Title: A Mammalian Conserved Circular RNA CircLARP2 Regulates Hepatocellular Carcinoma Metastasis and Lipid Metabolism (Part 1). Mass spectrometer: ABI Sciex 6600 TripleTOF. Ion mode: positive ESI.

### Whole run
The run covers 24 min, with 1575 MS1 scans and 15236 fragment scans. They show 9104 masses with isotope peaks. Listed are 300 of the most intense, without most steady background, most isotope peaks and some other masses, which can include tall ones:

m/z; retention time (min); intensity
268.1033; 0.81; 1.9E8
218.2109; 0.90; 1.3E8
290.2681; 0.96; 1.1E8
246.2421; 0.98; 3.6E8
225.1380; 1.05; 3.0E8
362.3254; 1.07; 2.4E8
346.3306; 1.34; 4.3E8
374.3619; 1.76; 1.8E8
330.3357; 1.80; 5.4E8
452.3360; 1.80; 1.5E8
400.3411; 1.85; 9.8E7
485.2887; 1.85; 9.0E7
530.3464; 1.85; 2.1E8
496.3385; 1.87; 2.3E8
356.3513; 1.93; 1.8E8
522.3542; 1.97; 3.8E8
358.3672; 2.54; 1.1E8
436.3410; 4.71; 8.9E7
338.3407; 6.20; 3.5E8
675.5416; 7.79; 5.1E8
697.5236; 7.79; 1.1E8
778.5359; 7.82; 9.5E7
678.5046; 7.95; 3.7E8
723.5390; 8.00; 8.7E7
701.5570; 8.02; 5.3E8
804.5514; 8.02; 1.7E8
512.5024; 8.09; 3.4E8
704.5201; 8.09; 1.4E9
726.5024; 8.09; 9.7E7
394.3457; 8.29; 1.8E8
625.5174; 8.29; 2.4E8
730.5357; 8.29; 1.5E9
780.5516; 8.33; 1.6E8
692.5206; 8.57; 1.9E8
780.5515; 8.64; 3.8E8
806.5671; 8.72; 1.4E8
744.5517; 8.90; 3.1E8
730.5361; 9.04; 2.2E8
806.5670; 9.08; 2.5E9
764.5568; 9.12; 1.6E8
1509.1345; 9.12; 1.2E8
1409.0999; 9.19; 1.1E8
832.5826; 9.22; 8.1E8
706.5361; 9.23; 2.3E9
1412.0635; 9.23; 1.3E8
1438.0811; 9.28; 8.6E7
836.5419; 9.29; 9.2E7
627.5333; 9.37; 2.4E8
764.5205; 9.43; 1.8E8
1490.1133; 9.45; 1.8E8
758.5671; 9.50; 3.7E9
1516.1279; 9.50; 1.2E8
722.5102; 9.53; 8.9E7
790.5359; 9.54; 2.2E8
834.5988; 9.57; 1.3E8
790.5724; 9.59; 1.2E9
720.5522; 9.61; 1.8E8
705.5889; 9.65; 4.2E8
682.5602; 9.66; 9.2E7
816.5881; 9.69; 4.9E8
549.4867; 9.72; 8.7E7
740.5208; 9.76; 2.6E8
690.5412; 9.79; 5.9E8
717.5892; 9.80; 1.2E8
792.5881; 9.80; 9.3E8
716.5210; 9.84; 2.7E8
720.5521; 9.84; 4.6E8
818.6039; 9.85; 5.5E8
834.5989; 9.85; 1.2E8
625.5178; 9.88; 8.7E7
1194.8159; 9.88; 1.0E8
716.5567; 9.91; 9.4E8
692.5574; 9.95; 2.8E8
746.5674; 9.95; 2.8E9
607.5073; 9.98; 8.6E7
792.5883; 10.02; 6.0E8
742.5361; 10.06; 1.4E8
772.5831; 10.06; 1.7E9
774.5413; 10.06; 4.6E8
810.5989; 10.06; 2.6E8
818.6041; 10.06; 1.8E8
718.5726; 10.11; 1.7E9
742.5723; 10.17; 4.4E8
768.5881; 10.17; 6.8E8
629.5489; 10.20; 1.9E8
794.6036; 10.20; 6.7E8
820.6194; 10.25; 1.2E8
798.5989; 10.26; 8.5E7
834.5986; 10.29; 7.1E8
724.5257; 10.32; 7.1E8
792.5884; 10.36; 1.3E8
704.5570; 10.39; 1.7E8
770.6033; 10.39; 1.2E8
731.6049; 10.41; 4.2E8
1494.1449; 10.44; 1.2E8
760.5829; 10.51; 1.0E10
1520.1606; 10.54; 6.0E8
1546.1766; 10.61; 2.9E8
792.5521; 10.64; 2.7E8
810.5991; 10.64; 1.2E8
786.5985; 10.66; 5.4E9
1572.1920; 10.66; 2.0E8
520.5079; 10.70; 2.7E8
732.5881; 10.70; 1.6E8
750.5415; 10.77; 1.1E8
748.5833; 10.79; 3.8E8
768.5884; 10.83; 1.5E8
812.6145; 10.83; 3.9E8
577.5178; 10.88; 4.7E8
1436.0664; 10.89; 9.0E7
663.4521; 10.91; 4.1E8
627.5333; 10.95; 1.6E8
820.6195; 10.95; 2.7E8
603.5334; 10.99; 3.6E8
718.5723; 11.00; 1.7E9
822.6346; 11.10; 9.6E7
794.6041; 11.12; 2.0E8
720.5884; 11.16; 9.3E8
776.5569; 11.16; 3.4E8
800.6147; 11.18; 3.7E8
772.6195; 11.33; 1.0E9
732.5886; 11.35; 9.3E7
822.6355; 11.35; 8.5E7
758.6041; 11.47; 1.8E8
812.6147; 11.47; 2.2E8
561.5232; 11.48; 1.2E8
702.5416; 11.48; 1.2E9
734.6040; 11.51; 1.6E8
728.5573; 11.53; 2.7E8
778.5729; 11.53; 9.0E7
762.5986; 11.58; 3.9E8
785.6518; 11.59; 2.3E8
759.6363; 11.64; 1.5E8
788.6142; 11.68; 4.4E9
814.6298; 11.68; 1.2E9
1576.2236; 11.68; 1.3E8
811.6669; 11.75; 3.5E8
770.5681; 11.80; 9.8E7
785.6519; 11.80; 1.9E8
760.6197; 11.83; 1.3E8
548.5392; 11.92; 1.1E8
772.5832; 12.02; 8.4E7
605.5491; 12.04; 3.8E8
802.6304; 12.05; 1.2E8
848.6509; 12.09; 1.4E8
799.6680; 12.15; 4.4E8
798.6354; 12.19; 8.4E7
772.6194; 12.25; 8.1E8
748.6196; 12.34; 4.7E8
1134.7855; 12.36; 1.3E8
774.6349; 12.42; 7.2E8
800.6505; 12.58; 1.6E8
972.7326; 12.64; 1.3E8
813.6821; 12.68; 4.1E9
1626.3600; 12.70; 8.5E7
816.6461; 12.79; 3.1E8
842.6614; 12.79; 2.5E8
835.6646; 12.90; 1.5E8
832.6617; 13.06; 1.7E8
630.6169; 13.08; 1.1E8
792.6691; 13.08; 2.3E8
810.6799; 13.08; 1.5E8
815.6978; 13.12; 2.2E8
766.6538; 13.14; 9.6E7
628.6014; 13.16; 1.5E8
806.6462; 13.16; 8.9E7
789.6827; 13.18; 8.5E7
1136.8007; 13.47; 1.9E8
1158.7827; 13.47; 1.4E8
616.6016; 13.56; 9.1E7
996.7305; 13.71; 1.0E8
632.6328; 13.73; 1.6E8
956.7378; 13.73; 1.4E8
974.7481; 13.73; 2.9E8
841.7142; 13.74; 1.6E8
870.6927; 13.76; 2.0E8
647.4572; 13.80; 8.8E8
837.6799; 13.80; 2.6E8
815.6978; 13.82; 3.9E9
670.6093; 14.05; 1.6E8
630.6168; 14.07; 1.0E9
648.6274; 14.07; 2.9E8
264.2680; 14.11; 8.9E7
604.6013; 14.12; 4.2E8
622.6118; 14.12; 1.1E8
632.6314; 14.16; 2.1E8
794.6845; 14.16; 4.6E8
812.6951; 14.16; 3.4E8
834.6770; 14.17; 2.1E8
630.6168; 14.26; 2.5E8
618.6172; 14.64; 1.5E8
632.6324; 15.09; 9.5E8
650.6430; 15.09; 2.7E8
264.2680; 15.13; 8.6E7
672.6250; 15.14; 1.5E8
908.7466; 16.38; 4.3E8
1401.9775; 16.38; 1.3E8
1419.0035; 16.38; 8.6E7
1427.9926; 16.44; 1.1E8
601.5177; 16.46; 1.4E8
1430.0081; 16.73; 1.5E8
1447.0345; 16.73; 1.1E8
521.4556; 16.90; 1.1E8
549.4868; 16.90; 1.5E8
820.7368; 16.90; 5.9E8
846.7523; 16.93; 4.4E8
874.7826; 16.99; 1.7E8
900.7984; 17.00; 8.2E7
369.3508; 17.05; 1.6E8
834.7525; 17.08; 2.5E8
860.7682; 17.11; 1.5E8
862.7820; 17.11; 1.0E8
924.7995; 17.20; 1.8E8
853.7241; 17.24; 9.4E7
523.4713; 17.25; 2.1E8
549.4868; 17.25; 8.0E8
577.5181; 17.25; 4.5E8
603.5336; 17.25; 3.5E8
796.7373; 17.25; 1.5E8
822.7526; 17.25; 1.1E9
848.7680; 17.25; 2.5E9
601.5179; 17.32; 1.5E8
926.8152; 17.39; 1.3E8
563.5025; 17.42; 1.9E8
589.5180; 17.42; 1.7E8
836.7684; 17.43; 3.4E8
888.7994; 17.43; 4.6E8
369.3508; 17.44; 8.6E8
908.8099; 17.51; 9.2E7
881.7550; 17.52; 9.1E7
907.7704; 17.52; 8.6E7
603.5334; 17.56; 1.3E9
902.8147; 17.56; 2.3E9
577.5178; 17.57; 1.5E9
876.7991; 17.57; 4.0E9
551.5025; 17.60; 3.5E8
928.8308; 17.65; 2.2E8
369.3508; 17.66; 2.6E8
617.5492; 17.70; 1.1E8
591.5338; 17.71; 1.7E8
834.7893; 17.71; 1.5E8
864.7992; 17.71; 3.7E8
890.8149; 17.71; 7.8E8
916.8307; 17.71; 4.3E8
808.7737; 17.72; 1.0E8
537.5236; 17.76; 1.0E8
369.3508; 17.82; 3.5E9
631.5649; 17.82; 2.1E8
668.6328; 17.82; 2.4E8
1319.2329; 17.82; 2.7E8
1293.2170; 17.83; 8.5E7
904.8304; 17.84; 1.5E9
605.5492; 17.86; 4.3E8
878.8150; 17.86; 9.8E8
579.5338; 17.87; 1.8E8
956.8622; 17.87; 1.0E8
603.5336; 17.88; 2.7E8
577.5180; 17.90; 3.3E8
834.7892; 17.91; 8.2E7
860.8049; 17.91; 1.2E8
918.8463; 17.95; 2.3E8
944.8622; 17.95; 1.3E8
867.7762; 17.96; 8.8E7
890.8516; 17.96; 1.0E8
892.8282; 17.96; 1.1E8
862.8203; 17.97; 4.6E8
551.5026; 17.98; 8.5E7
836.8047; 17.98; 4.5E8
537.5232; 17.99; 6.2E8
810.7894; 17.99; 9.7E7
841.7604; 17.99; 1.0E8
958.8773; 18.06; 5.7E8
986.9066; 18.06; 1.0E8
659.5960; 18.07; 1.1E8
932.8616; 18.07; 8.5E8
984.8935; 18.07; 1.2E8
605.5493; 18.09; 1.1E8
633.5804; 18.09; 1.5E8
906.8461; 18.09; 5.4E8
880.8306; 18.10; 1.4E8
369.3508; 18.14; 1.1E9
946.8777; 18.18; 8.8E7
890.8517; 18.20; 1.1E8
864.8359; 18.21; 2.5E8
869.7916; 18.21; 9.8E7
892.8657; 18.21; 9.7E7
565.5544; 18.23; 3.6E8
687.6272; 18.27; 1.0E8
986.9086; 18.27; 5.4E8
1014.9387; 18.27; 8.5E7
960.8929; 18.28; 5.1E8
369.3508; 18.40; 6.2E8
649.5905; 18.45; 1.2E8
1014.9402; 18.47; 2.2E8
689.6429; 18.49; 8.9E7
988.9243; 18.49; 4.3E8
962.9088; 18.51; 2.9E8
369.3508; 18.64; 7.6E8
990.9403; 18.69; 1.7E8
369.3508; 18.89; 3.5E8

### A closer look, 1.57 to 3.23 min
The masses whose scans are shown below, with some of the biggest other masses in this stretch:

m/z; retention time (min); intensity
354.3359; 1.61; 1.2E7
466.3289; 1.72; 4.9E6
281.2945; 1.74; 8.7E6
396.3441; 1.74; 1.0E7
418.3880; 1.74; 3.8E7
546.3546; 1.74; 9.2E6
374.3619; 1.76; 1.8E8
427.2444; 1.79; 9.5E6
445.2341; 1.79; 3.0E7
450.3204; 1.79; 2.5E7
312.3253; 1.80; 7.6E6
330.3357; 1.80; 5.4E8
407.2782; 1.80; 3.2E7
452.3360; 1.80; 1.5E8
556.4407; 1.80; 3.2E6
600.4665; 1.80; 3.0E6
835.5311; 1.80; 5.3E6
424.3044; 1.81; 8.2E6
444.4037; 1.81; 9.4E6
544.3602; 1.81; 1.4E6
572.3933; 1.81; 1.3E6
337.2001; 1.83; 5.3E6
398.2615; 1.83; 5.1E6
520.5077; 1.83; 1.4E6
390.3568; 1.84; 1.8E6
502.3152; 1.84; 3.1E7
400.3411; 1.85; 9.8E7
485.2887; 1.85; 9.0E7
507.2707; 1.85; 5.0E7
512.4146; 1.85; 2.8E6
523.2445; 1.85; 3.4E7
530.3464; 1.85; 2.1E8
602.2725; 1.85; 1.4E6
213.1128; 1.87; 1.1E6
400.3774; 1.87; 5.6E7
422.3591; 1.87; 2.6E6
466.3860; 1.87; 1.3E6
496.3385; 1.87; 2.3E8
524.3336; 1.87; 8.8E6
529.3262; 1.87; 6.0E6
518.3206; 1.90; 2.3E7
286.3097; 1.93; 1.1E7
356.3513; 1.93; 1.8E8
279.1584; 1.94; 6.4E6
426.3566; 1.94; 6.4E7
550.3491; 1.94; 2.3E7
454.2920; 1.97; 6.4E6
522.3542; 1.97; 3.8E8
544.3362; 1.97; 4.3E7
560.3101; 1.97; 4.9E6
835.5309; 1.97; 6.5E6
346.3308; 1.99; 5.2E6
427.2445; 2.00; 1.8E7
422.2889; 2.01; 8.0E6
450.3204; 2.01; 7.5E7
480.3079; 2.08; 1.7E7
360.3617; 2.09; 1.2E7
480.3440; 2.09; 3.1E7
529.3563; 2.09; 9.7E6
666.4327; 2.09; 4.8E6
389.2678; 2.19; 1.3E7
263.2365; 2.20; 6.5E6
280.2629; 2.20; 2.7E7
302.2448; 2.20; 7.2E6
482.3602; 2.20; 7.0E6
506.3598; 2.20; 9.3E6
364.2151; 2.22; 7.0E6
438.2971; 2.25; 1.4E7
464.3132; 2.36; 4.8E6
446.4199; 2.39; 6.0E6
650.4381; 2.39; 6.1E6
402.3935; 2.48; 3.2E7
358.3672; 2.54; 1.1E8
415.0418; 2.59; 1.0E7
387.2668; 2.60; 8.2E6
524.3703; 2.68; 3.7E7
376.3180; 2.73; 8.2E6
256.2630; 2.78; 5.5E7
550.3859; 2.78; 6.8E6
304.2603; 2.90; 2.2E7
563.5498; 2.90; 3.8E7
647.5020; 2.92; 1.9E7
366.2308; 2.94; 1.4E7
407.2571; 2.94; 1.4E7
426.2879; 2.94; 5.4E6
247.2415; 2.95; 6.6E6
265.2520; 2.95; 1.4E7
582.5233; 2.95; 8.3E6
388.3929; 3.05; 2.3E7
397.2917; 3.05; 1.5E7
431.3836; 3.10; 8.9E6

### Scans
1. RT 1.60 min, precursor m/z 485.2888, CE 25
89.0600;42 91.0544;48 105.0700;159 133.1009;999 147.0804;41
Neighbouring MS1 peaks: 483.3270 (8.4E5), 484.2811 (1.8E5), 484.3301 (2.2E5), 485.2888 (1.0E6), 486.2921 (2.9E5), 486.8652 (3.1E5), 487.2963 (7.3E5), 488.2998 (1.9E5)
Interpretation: C29H40O6, [M+H]+: CCCc1ccc(C2OC(C(O)CO)C3OC(c4ccc(CCC)cc4)OC(CCC)C3O2)cc1 or an isomer (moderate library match). (Benzenoids > Benzene and substituted derivatives).
Peak assignments: m/z 91.0544 C7H7+; m/z 105.0700 C8H9+; m/z 133.1009 C10H13+; m/z 147.0804 C10H11O+

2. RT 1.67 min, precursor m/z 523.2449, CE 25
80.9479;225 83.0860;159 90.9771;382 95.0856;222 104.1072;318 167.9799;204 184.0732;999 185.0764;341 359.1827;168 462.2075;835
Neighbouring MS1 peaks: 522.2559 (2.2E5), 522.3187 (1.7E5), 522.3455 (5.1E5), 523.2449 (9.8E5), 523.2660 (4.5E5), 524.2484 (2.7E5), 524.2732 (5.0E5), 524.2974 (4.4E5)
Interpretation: Comes out with scan 1, and together they fit one molecule, C29H40O6, as [M+H]+ there and [M+K]+ here. Going by this scan only: Low-mass fragments fit 104.1072 C5H14NO+, 95.0856 C7H11+, 83.0860 C6H11+.

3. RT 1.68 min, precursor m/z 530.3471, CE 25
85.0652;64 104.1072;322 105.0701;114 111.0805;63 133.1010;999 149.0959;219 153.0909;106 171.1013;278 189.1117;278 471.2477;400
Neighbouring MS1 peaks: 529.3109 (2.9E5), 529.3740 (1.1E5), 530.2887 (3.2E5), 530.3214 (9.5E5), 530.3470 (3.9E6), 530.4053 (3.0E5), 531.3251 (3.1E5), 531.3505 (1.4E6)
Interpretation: Composition C31H48NO6+; not identified further. This scan alone may not settle the call. (p = 0.90).
Peak assignments: m/z 85.0652 C5H9O+; m/z 105.0701 C8H9+; m/z 111.0805 C7H11O+; m/z 133.1010 C10H13+; m/z 149.0959 C10H13O+; m/z 153.0909 C9H13O2+; m/z 171.1013 C9H15O3+; m/z 189.1117 C9H17O4+

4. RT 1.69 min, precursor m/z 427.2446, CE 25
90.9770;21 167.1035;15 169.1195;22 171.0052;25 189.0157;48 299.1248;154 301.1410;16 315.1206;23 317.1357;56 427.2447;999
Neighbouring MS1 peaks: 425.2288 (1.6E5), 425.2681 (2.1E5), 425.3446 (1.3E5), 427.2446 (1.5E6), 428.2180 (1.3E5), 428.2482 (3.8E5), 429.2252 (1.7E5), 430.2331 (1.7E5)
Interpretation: C24H36NaO5+; most likely C24H36O5 as [M+Na]+. No structure assigned. (p = 0.78).
Peak assignments: m/z 167.1035 C8H16NaO2+; m/z 169.1195 C8H18NaO2+; m/z 189.0157 C8H6NaO4+; m/z 299.1248 C16H20NaO4+; m/z 301.1410 C16H22NaO4+; m/z 315.1206 C16H20NaO5+; m/z 317.1357 C16H22NaO5+; m/z 427.2447 C24H36NaO5+ (precursor)

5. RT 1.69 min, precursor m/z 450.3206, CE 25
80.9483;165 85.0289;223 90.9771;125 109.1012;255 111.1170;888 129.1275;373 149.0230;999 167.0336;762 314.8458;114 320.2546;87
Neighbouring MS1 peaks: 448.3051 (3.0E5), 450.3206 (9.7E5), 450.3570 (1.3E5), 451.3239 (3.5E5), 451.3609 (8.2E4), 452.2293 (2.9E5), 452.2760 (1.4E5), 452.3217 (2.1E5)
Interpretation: C26H44NO5+; most likely C26H40O5 as [M+NH4]+. No structure assigned. (p = 0.89).
Peak assignments: m/z 85.0289 C4H5O2+; m/z 109.1012 C8H13+; m/z 111.1170 C8H15+; m/z 129.1275 C8H17O+; m/z 149.0230 C8H5O3+; m/z 167.0336 C8H7O4+

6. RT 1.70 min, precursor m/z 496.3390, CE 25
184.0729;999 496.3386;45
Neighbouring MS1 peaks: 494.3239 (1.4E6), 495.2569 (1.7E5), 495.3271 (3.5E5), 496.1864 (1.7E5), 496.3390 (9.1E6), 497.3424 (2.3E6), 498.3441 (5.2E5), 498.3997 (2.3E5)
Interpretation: Composition C24H51NO7P+; not identified further. (p = 0.99). Class: Glycerophospholipids.
Peak assignments: m/z 184.0729 C5H15NO4P+; m/z 496.3386 C24H51NO7P+ (precursor)

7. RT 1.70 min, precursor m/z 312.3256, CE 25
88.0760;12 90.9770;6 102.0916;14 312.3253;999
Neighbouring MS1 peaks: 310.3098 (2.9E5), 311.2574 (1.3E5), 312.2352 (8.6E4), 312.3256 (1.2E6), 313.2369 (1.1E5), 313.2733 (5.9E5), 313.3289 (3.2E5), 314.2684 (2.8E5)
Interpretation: Composition C20H42NO+; not identified further. Another ion of the same compound would help confirm this. (p = 0.94).
Peak assignments: m/z 88.0760 C4H10NO+; m/z 102.0916 C5H12NO+; m/z 312.3253 C20H42NO+ (precursor)

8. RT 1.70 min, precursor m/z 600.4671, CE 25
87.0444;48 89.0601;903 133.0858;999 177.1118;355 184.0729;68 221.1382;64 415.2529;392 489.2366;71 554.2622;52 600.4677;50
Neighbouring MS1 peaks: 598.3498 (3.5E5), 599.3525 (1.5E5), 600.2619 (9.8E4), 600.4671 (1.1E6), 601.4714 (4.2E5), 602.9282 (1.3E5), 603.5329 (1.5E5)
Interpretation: [M+NH4]+ of C30H62O10; probably Polidocanol, CCCCCCCCCCCCOCCOCCOCCOCCOCCOCCOCCOCCOCCO or a near isomer. (p = 0.71). Class: Organooxygen compounds.
Peak assignments: m/z 87.0444 C4H7O2+; m/z 89.0601 C4H9O2+; m/z 133.0858 C6H13O3+; m/z 177.1118 C8H17O4+; m/z 221.1382 C10H21O5+; m/z 415.2529 C18H39O10+; m/z 600.4677 C30H66NO10+ (precursor)

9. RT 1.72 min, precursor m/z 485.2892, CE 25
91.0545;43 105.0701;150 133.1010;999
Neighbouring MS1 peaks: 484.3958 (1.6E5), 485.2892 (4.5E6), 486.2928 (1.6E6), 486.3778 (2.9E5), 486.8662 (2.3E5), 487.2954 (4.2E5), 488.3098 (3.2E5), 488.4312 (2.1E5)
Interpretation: [M+H]+ of C29H40O6; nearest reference CCCc1ccc(C2OC(C(O)CO)C3OC(c4ccc(CCC)cc4)OC(CCC)C3O2)cc1, or a close isomer. (Benzenoids > Benzene and substituted derivatives).
Peak assignments: m/z 91.0545 C7H7+; m/z 105.0701 C8H9+; m/z 133.1010 C10H13+

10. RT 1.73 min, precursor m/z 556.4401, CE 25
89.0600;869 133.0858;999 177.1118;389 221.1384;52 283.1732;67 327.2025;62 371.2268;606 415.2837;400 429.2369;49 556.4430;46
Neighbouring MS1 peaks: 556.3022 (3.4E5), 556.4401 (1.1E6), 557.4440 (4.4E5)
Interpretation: [M+NH4]+ of C28H58O9; probably Octaethylene glycol monododecyl ether, CCCCCCCCCCCCOCCOCCOCCOCCOCCOCCOCCOCCO or a near isomer. (p = 0.72). Class: Organooxygen compounds.
Peak assignments: m/z 89.0600 C4H9O2+; m/z 133.0858 C6H13O3+; m/z 177.1118 C8H17O4+; m/z 221.1384 C10H21O5+; m/z 327.2025 C14H31O8+; m/z 371.2268 C16H35O9+; m/z 556.4430 C28H62NO9+ (precursor)

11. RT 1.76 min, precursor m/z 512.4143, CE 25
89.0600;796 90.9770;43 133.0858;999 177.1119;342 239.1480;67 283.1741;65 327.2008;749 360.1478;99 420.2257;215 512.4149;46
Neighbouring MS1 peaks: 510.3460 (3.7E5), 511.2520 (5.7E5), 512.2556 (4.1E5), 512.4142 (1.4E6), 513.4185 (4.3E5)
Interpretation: C26H58NO8+; most likely C26H54O8 as [M+NH4]+. No structure assigned. (p = 0.92). Class: Organooxygen compounds.
Ranked candidates for C26H54O8 [M+NH4]+: Dodecylheptaglycol, CCCCCCCCCCCCOCCOCCOCCOCCOCCOCCOCCO (0.28); CCCCCCCCCCC(C)OCCOCCOCCOCCOCCOCCOCCO (in silico) (0.05); not listed (0.67)
Peak assignments: m/z 89.0600 C4H9O2+; m/z 133.0858 C6H13O3+; m/z 177.1119 C8H17O4+; m/z 327.2008 C14H31O8+; m/z 512.4149 C26H58NO8+ (precursor)

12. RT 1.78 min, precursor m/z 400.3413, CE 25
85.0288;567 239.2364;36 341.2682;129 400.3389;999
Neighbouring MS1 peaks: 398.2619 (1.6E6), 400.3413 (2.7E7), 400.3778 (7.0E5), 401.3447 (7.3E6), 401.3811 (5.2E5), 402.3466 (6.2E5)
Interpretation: Lipid: CAR 16:0 (C23H45NO4, [M+H]+). The spectrum gives chain length, not branching or attachment site.
Peak assignments: m/z 85.0288 C4H5O2+; m/z 239.2364 C16H31O+; m/z 341.2682 C20H37O4+; m/z 400.3389 C23H46NO4+ (precursor)

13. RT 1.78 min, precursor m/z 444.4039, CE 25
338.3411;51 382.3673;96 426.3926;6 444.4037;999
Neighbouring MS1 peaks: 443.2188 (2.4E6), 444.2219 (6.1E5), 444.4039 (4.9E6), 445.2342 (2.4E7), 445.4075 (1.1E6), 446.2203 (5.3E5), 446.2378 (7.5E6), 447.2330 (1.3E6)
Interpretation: Composition C26H54NO4+; not identified further. (p = 0.99).
Ranked candidates for C26H53NO4 [M+H]+: CCCCCCCCC=CCCCCCCCCN(CCOCCO)CCOCCO (0.17); not listed (0.83)
Peak assignments: m/z 338.3411 C22H44NO+; m/z 382.3673 C24H48NO2+; m/z 444.4037 C26H54NO4+ (precursor)

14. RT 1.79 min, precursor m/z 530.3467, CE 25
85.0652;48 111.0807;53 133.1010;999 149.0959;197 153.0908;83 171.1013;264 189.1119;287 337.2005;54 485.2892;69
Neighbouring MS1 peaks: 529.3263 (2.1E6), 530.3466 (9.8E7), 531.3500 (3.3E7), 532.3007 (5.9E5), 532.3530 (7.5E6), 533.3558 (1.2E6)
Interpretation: Composition C31H48NO6+; not identified further. (p = 0.97). Class: Benzene and substituted derivatives.
Peak assignments: m/z 85.0652 C5H9O+; m/z 111.0807 C7H11O+; m/z 133.1010 C10H13+; m/z 149.0959 C10H13O+; m/z 153.0908 C9H13O2+; m/z 171.1013 C9H15O3+; m/z 189.1119 C9H17O4+; m/z 337.2005 C19H29O5+; m/z 485.2892 C29H41O6+

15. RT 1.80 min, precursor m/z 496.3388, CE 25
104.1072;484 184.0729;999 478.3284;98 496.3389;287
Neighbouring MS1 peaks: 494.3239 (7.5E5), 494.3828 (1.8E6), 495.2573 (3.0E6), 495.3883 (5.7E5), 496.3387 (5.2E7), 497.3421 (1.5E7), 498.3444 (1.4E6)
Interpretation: lysophosphatidylcholine; LPC 16:0; C24H50NO7P; [M+H]+. The spectrum gives chain length, not branching or attachment site.
Peak assignments: m/z 104.1072 C5H14NO+; m/z 184.0729 C5H15NO4P+; m/z 478.3284 C24H49NO6P+; m/z 496.3389 C24H51NO7P+ (precursor)

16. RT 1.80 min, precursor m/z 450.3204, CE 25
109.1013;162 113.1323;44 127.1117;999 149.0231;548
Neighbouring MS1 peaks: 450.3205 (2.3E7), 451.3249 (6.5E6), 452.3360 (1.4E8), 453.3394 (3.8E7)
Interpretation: Tentative composition C26H44NO5+. (p = 0.82). Class: Benzene and substituted derivatives.
Peak assignments: m/z 109.1013 C8H13+; m/z 113.1323 C8H17+; m/z 127.1117 C8H15O+; m/z 149.0231 C8H5O3+

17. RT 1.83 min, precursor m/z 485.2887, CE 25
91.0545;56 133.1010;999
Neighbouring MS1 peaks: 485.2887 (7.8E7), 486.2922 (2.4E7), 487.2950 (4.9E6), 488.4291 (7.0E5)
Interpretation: C29H40O6, [M+H]+: CCCc1ccc(C2OC(C(O)CO)C3OC(c4ccc(CCC)cc4)OC(CCC)C3O2)cc1 or an isomer (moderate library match). Compound class: Benzenoids > Benzene and substituted derivatives.
Peak assignments: m/z 91.0545 C7H7+; m/z 133.1010 C10H13+

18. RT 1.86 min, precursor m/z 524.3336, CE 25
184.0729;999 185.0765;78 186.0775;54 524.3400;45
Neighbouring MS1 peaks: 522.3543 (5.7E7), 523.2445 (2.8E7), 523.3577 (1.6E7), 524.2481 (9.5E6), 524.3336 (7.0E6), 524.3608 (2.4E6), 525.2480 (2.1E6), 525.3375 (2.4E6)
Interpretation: C25H51NO8P+; most likely C25H50NO8P as [M+H]+. No structure assigned. (p = 0.97). Class: Glycerophospholipids.
Peak assignments: m/z 184.0729 C5H15NO4P+; m/z 524.3400 C25H51NO8P+ (precursor)

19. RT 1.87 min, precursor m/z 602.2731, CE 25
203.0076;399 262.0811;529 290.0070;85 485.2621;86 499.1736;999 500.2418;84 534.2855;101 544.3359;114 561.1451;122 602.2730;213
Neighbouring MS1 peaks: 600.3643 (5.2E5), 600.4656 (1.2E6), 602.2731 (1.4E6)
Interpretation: Unknown.

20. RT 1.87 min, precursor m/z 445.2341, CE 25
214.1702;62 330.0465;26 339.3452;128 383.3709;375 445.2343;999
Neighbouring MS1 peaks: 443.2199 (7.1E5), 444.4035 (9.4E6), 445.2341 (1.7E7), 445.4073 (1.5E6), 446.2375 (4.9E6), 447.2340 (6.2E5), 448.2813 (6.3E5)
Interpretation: Composition C24H38KO5+; not identified further. Another ion of the same compound would help confirm this.

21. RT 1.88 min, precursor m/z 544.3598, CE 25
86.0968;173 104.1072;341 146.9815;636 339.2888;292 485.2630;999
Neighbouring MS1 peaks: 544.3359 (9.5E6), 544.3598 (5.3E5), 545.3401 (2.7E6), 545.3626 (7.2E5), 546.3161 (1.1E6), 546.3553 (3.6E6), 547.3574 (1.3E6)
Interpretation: Low-mass fragments fit 104.1072 C5H14NO+, 86.0968 C5H12N+. The spectrum may be mixed.

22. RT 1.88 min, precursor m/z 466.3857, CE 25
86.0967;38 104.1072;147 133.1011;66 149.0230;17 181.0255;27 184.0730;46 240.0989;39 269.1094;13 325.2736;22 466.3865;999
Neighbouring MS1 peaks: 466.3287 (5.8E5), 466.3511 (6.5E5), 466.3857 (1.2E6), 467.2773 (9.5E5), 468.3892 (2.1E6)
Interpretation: Low-mass fragments fit 149.0230 C8H5O3+, 133.1011 C10H13+, 104.1072 C5H14NO+, 86.0967 C5H12N+.

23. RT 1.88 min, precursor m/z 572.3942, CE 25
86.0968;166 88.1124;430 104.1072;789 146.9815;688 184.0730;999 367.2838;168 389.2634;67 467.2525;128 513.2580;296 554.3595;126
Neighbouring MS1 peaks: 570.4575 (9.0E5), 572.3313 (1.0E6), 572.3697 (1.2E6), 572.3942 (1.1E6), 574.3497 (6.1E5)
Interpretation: Low-mass fragments fit 104.1072 C5H14NO+, 88.1124 C5H14N+, 86.0968 C5H12N+. The spectrum may be mixed.

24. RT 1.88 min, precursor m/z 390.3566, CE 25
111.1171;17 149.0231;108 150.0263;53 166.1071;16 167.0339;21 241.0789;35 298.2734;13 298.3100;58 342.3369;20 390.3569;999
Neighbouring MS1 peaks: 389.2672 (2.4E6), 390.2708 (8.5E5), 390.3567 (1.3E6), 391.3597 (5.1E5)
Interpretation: Tentative composition C22H48NO4+. Another ion of the same compound would help confirm this.

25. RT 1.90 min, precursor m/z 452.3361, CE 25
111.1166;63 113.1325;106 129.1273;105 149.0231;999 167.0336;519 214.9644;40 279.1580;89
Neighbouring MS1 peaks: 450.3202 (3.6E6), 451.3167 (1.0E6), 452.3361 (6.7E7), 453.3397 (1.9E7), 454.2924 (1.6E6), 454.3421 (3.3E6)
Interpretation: C26H46NO5+; most likely C26H42O5 as [M+NH4]+. No structure assigned. (p = 0.97). Class: Benzene and substituted derivatives.
Peak assignments: m/z 111.1166 C8H15+; m/z 113.1325 C8H17+; m/z 129.1273 C8H17O+; m/z 149.0231 C8H5O3+; m/z 167.0336 C8H7O4+

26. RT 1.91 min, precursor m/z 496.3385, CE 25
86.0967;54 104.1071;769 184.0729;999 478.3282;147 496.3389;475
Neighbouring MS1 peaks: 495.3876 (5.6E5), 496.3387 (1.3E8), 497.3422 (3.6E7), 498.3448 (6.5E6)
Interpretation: [M+H]+ of LPC 16:0, C24H50NO7P (rule-based lipid annotation). Branching and the place of the chain on the backbone are not determined.
Peak assignments: m/z 86.0967 C5H12N+; m/z 104.1071 C5H14NO+; m/z 184.0729 C5H15NO4P+; m/z 478.3282 C24H49NO6P+; m/z 496.3389 C24H51NO7P+ (precursor)

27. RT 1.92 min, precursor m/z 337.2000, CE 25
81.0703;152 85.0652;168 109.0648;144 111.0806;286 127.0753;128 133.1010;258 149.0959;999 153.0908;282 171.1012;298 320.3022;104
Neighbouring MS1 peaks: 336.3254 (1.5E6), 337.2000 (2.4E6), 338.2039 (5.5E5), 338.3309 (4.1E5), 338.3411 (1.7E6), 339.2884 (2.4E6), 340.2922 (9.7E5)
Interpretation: Composition C19H29O5+; not identified further. May be an in-source fragment. (p = 0.99).
Peak assignments: m/z 81.0703 C6H9+; m/z 85.0652 C5H9O+; m/z 109.0648 C7H9O+; m/z 111.0806 C7H11O+; m/z 127.0753 C7H11O2+; m/z 133.1010 C10H13+; m/z 149.0959 C10H13O+; m/z 153.0908 C9H13O2+; m/z 171.1012 C9H15O3+

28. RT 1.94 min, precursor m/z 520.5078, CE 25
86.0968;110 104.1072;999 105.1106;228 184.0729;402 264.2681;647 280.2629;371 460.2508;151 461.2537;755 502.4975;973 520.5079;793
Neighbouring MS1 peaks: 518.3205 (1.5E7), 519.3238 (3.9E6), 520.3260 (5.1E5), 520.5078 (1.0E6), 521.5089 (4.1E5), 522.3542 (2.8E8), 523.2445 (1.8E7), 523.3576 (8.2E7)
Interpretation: Level 3: Cer 18:1;O2/16:0 | C34H67NO3 | [M+H-H2O]+. Double-bond positions are not determined.
Peak assignments: m/z 264.2681 C18H34N+; m/z 280.2629 C18H34NO+; m/z 502.4975 C34H64NO+; m/z 520.5079 C34H66NO2+ (precursor)

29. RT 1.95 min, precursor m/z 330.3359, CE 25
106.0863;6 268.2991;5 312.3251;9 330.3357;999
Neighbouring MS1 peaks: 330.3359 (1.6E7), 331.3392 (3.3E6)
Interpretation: Composition C20H44NO2+; not identified further.

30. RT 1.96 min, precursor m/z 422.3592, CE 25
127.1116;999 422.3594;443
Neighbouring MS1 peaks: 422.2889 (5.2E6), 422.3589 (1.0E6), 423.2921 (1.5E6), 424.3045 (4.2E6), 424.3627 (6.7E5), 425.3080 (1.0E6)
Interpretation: Tentative composition C24H49NNaO3+. Another ion of the same compound would help confirm this. (p = 0.90) The spectrum may be mixed.
Peak assignments: m/z 127.1116 C8H15O+; m/z 422.3594 C24H49NNaO3+ (precursor)

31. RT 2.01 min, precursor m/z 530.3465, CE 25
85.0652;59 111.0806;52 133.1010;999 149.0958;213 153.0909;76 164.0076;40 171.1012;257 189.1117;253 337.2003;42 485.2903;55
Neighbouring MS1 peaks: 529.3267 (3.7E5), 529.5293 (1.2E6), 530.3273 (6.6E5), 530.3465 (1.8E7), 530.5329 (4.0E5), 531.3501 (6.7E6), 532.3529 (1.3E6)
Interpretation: Composition C31H48NO6+; not identified further. (p = 0.92).
Peak assignments: m/z 85.0652 C5H9O+; m/z 111.0806 C7H11O+; m/z 133.1010 C10H13+; m/z 149.0958 C10H13O+; m/z 153.0909 C9H13O2+; m/z 171.1012 C9H15O3+; m/z 189.1117 C9H17O4+; m/z 337.2003 C19H29O5+; m/z 485.2903 C29H41O6+

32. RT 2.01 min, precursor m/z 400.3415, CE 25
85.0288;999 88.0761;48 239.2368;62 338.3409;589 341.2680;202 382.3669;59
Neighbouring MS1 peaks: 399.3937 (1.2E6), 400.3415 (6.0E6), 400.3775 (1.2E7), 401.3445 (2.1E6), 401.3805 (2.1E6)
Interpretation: Composition C23H46NO4+; not identified further. (p = 1.00). Class: Fatty Acyls.
Peak assignments: m/z 85.0288 C4H5O2+; m/z 88.0761 C4H10NO+; m/z 239.2368 C16H31O+; m/z 341.2680 C20H37O4+

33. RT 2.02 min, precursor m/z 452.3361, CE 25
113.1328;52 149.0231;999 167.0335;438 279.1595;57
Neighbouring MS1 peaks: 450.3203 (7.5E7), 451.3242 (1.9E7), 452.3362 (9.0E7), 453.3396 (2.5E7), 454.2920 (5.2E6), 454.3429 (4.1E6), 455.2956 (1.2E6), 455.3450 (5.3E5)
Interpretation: C26H46NO5+; most likely C26H42O5 as [M+NH4]+. No structure assigned. (p = 0.97). Class: Benzene and substituted derivatives.
Peak assignments: m/z 113.1328 C8H17+; m/z 149.0231 C8H5O3+; m/z 167.0335 C8H7O4+; m/z 279.1595 C16H23O4+

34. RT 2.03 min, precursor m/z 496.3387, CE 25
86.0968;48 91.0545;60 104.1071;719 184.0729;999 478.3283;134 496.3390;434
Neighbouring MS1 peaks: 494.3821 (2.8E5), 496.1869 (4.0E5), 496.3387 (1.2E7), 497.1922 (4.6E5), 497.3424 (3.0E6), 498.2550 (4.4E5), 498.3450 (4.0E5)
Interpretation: Level 3: LPC 16:0 | C24H50NO7P | [M+H]+. Branching and the place of the chain on the backbone are not determined.
Peak assignments: m/z 86.0968 C5H12N+; m/z 91.0545 C7H7+; m/z 104.1071 C5H14NO+; m/z 184.0729 C5H15NO4P+; m/z 478.3283 C24H49NO6P+; m/z 496.3390 C24H51NO7P+ (precursor)

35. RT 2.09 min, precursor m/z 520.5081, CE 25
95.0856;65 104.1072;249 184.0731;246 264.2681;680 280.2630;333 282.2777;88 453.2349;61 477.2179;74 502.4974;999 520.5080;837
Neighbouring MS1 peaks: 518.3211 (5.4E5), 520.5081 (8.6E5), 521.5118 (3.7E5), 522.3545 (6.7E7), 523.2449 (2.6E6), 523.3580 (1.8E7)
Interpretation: Fragments are those of a ceramide. Mass fits Cer 18:1;O2/16:0, C34H67NO3, as [M+H-H2O]+.
Peak assignments: m/z 95.0856 C7H11+; m/z 264.2681 C18H34N+; m/z 280.2630 C18H34NO+; m/z 502.4974 C34H64NO+; m/z 520.5080 C34H66NO2+ (precursor)

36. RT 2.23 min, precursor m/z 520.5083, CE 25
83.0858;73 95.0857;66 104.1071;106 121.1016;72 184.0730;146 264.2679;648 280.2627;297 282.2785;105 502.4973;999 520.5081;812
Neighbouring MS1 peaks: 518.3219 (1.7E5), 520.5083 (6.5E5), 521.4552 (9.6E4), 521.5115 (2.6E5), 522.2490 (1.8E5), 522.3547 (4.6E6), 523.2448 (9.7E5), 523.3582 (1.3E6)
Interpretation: [M+H-H2O]+ of Cer 18:1;O2/16:0, C34H67NO3 (rule-based lipid annotation). Double-bond positions are not determined.
Peak assignments: m/z 83.0858 C6H11+; m/z 95.0857 C7H11+; m/z 121.1016 C9H13+; m/z 264.2679 C18H34N+; m/z 282.2785 C18H36NO+; m/z 502.4973 C34H64NO+; m/z 520.5081 C34H66NO2+ (precursor)

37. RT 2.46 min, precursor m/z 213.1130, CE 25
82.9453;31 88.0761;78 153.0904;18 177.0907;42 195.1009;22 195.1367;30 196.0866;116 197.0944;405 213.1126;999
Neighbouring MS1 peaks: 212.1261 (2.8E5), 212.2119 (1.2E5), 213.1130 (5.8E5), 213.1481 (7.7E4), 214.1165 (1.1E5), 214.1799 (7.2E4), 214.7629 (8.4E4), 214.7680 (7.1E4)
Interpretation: C12H13N4+; most likely C12H12N4 as [M+H]+. No structure assigned. (p = 0.86).
Ranked candidates for C12H12N4 [M+H]+: carbazole-3,6,9-triamine, Nc1ccc2c(c1)c1cc(N)ccc1n2N (0.13); carbazole-2,7,9-triamine, Nc1ccc2c3ccc(N)cc3n(N)c2c1 (0.10); 5,10-dihydrophenazine-2,8-diamine, Nc1ccc2c(c1)Nc1cc(N)ccc1N2 (0.05); biphenylene-2,3,6,7-tetramine, Nc1cc2c(cc1N)-c1cc(N)c(N)cc1-2 (0.05); not listed (0.67)
Peak assignments: m/z 196.0866 C12H10N3+; m/z 197.0944 C12H11N3+•; m/z 213.1126 C12H13N4+ (precursor)

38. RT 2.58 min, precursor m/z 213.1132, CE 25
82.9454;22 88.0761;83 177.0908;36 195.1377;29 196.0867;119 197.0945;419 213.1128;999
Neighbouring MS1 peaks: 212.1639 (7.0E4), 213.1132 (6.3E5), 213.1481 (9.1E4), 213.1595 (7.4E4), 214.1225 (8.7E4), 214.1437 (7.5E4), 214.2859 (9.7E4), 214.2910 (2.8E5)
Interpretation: C12H13N4+; most likely C12H12N4 as [M+H]+. No structure assigned. (p = 0.86).
Ranked candidates for C12H12N4 [M+H]+: carbazole-3,6,9-triamine, Nc1ccc2c(c1)c1cc(N)ccc1n2N (0.13); carbazole-2,7,9-triamine, Nc1ccc2c3ccc(N)cc3n(N)c2c1 (0.10); 5,10-dihydrophenazine-2,8-diamine, Nc1ccc2c(c1)Nc1cc(N)ccc1N2 (0.05); biphenylene-2,3,6,7-tetramine, Nc1cc2c(cc1N)-c1cc(N)c(N)cc1-2 (0.05); not listed (0.67)
Peak assignments: m/z 196.0867 C12H10N3+; m/z 197.0945 C12H11N3+•; m/z 213.1128 C12H13N4+ (precursor)

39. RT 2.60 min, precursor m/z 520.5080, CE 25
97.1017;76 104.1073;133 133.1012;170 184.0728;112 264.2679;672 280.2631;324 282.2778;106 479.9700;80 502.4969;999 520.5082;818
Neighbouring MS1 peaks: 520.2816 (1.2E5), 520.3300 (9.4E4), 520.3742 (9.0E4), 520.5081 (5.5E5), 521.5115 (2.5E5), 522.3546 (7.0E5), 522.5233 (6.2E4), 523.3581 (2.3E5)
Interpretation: The fragments point to ceramide: Cer 18:1;O2/16:0, C34H67NO3, [M+H-H2O]+. Double-bond positions are not determined.
Peak assignments: m/z 97.1017 C7H13+; m/z 133.1012 C10H13+; m/z 264.2679 C18H34N+; m/z 280.2631 C18H34NO+; m/z 520.5082 C34H66NO2+ (precursor)

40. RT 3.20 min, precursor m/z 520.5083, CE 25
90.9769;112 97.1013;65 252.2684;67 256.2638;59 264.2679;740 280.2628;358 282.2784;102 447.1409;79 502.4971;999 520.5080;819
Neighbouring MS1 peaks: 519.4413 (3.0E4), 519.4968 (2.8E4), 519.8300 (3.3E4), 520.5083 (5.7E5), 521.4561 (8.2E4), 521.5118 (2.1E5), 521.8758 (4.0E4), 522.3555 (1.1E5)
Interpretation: Cer 18:1;O2/16:0, C34H67NO3, [M+H-H2O]+; ceramide by its class-specific fragments. Double-bond positions are not determined.
Peak assignments: m/z 97.1013 C7H13+; m/z 252.2684 C17H34N+; m/z 256.2638 C16H34NO+; m/z 264.2679 C18H34N+; m/z 282.2784 C18H36NO+; m/z 502.4971 C34H64NO+; m/z 520.5080 C34H66NO2+ (precursor)

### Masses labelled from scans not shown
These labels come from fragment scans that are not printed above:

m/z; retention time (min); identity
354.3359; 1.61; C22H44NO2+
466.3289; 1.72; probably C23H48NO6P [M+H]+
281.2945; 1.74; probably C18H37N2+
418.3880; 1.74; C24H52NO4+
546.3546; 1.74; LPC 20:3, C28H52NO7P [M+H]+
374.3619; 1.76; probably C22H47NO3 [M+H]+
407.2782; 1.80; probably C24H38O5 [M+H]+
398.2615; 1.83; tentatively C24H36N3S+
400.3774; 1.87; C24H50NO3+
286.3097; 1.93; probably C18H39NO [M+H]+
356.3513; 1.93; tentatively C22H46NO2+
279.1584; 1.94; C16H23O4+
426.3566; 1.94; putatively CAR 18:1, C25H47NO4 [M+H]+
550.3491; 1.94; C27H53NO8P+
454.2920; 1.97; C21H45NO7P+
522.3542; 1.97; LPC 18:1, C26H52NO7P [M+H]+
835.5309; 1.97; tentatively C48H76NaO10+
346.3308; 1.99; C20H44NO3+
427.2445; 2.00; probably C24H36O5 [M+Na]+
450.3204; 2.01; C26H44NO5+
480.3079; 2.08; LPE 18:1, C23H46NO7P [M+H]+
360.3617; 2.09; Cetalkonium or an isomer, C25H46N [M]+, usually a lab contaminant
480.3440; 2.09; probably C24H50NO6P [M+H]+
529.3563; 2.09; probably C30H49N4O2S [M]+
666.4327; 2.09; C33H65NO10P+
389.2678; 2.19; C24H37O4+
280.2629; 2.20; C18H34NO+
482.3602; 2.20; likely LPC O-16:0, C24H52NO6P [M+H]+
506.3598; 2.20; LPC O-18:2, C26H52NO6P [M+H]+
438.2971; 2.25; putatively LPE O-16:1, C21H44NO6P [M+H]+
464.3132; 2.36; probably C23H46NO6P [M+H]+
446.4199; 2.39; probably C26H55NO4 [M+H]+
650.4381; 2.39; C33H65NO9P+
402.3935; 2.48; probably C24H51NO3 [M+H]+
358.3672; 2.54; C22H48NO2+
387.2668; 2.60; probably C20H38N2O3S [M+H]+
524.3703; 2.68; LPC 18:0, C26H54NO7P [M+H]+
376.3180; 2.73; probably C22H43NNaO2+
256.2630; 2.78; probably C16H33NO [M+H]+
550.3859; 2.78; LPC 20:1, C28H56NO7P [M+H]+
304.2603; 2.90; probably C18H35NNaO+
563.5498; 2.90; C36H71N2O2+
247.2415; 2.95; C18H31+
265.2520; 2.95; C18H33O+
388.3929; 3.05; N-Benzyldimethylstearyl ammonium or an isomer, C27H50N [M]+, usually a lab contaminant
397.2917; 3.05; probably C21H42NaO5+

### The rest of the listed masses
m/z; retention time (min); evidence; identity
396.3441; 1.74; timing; probably [M+Na]+ of the molecule that gives 374.3619 (C22H47NO3)
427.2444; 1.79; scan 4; probably C24H36O5 [M+Na]+
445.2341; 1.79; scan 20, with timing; probably [M+K]+ of the molecule that gives 407.2782 (C24H38O5)
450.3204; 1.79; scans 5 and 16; probably C26H40O5 [M+NH4]+
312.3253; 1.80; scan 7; probably C20H42NO+
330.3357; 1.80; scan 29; probably C20H44NO2+
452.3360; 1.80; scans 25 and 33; probably C26H42O5 [M+NH4]+
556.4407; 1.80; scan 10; likely Octaethylene glycol monododecyl ether or an isomer, C28H58O9 [M+NH4]+, usually a lab contaminant
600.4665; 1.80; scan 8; likely Polidocanol or an isomer, C30H62O10 [M+NH4]+, usually a lab contaminant
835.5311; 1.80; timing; probably [2M+Na]+ of the molecule that gives 407.2782 (C24H38O5)
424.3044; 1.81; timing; probably [M+NH4]+ of the molecule that gives 407.2782 (C24H38O5)
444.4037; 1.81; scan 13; C26H54NO4+
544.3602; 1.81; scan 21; unknown
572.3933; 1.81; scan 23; unknown
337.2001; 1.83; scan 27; C19H29O5+
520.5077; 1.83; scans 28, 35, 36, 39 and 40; Cer 18:1;O2/16:0, C34H67NO3 [M+H-H2O]+
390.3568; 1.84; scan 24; tentatively C22H48NO4+
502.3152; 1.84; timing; probably [M+NH4]+ of the molecule that gives 485.2887 (C29H40O6)
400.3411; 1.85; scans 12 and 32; CAR 16:0, C23H45NO4 [M+H]+
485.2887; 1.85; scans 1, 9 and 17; tentatively CCCc1ccc(C2OC(C(O)CO)C3OC(c4ccc(CCC)cc4)OC(CCC)C3O2)cc1 or an isomer, C29H40O6 [M+H]+
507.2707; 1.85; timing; probably [M+Na]+ of the molecule that gives 485.2887 (C29H40O6)
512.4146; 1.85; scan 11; probably C26H54O8 [M+NH4]+
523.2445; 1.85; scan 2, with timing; probably [M+K]+ of the molecule that gives 485.2887 (C29H40O6)
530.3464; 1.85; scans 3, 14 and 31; probably C31H48NO6+
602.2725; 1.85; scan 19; unknown
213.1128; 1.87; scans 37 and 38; probably C12H12N4 [M+H]+
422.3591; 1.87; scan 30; tentatively C24H49NNaO3+ (the spectrum may be mixed)
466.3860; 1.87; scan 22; unknown
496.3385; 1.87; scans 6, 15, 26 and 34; LPC 16:0, C24H50NO7P [M+H]+
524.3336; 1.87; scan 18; probably C25H50NO8P [M+H]+
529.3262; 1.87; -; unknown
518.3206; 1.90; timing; probably [M+Na]+ of the molecule that gives 496.3385 (LPC 16:0)
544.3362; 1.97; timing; probably [M+Na]+ of the molecule that gives 522.3542 (LPC 18:1)
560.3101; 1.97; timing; probably [M+K]+ of the molecule that gives 522.3542 (LPC 18:1)
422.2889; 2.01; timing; probably [M+NH4]+ of the molecule that gives 427.2445 (C24H36O5)
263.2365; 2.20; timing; probably [M+H-NH3]+ of the molecule that gives 280.2629 (C18H33NO)
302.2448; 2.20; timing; probably [M+Na]+ of the molecule that gives 280.2629 (C18H33NO)
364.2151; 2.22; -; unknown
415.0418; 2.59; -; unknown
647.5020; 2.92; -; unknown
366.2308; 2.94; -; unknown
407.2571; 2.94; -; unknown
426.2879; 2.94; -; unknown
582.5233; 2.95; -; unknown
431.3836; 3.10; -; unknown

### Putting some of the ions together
- At 1.76 min, 2 masses probably come from one molecule, C22H47NO3: 374.3619 [M+H]+ and 396.3441 [M+Na]+.
- At 1.80 min, 4 masses probably come from one molecule, C24H38O5: 407.2782 [M+H]+, 424.3044 [M+NH4]+, 445.2341 [M+K]+ and 835.5311 [2M+Na]+.
- At 1.85 min, 4 masses probably come from one molecule, tentatively CCCc1ccc(C2OC(C(O)CO)C3OC(c4ccc(CCC)cc4)OC(CCC)C3O2)cc1 or an isomer (C29H40O6): 485.2887 [M+H]+, 507.2707 [M+Na]+, 502.3152 [M+NH4]+ and 523.2445 [M+K]+.
- At 1.87 min, 2 masses probably come from one molecule, LPC 16:0 (C24H50NO7P): 496.3385 [M+H]+ and 518.3206 [M+Na]+.
- At 1.97 min, 3 masses probably come from one molecule, LPC 18:1 (C26H52NO7P): 522.3542 [M+H]+, 544.3362 [M+Na]+ and 560.3101 [M+K]+.
- At 2.00 min, 2 masses probably come from one molecule, C24H36O5: 427.2445 [M+Na]+ and 422.2889 [M+NH4]+.
- At 2.20 min, 3 masses probably come from one molecule, C18H33NO: 280.2629 [M+H]+, 302.2448 [M+Na]+ and 263.2365 [M+H-NH3]+.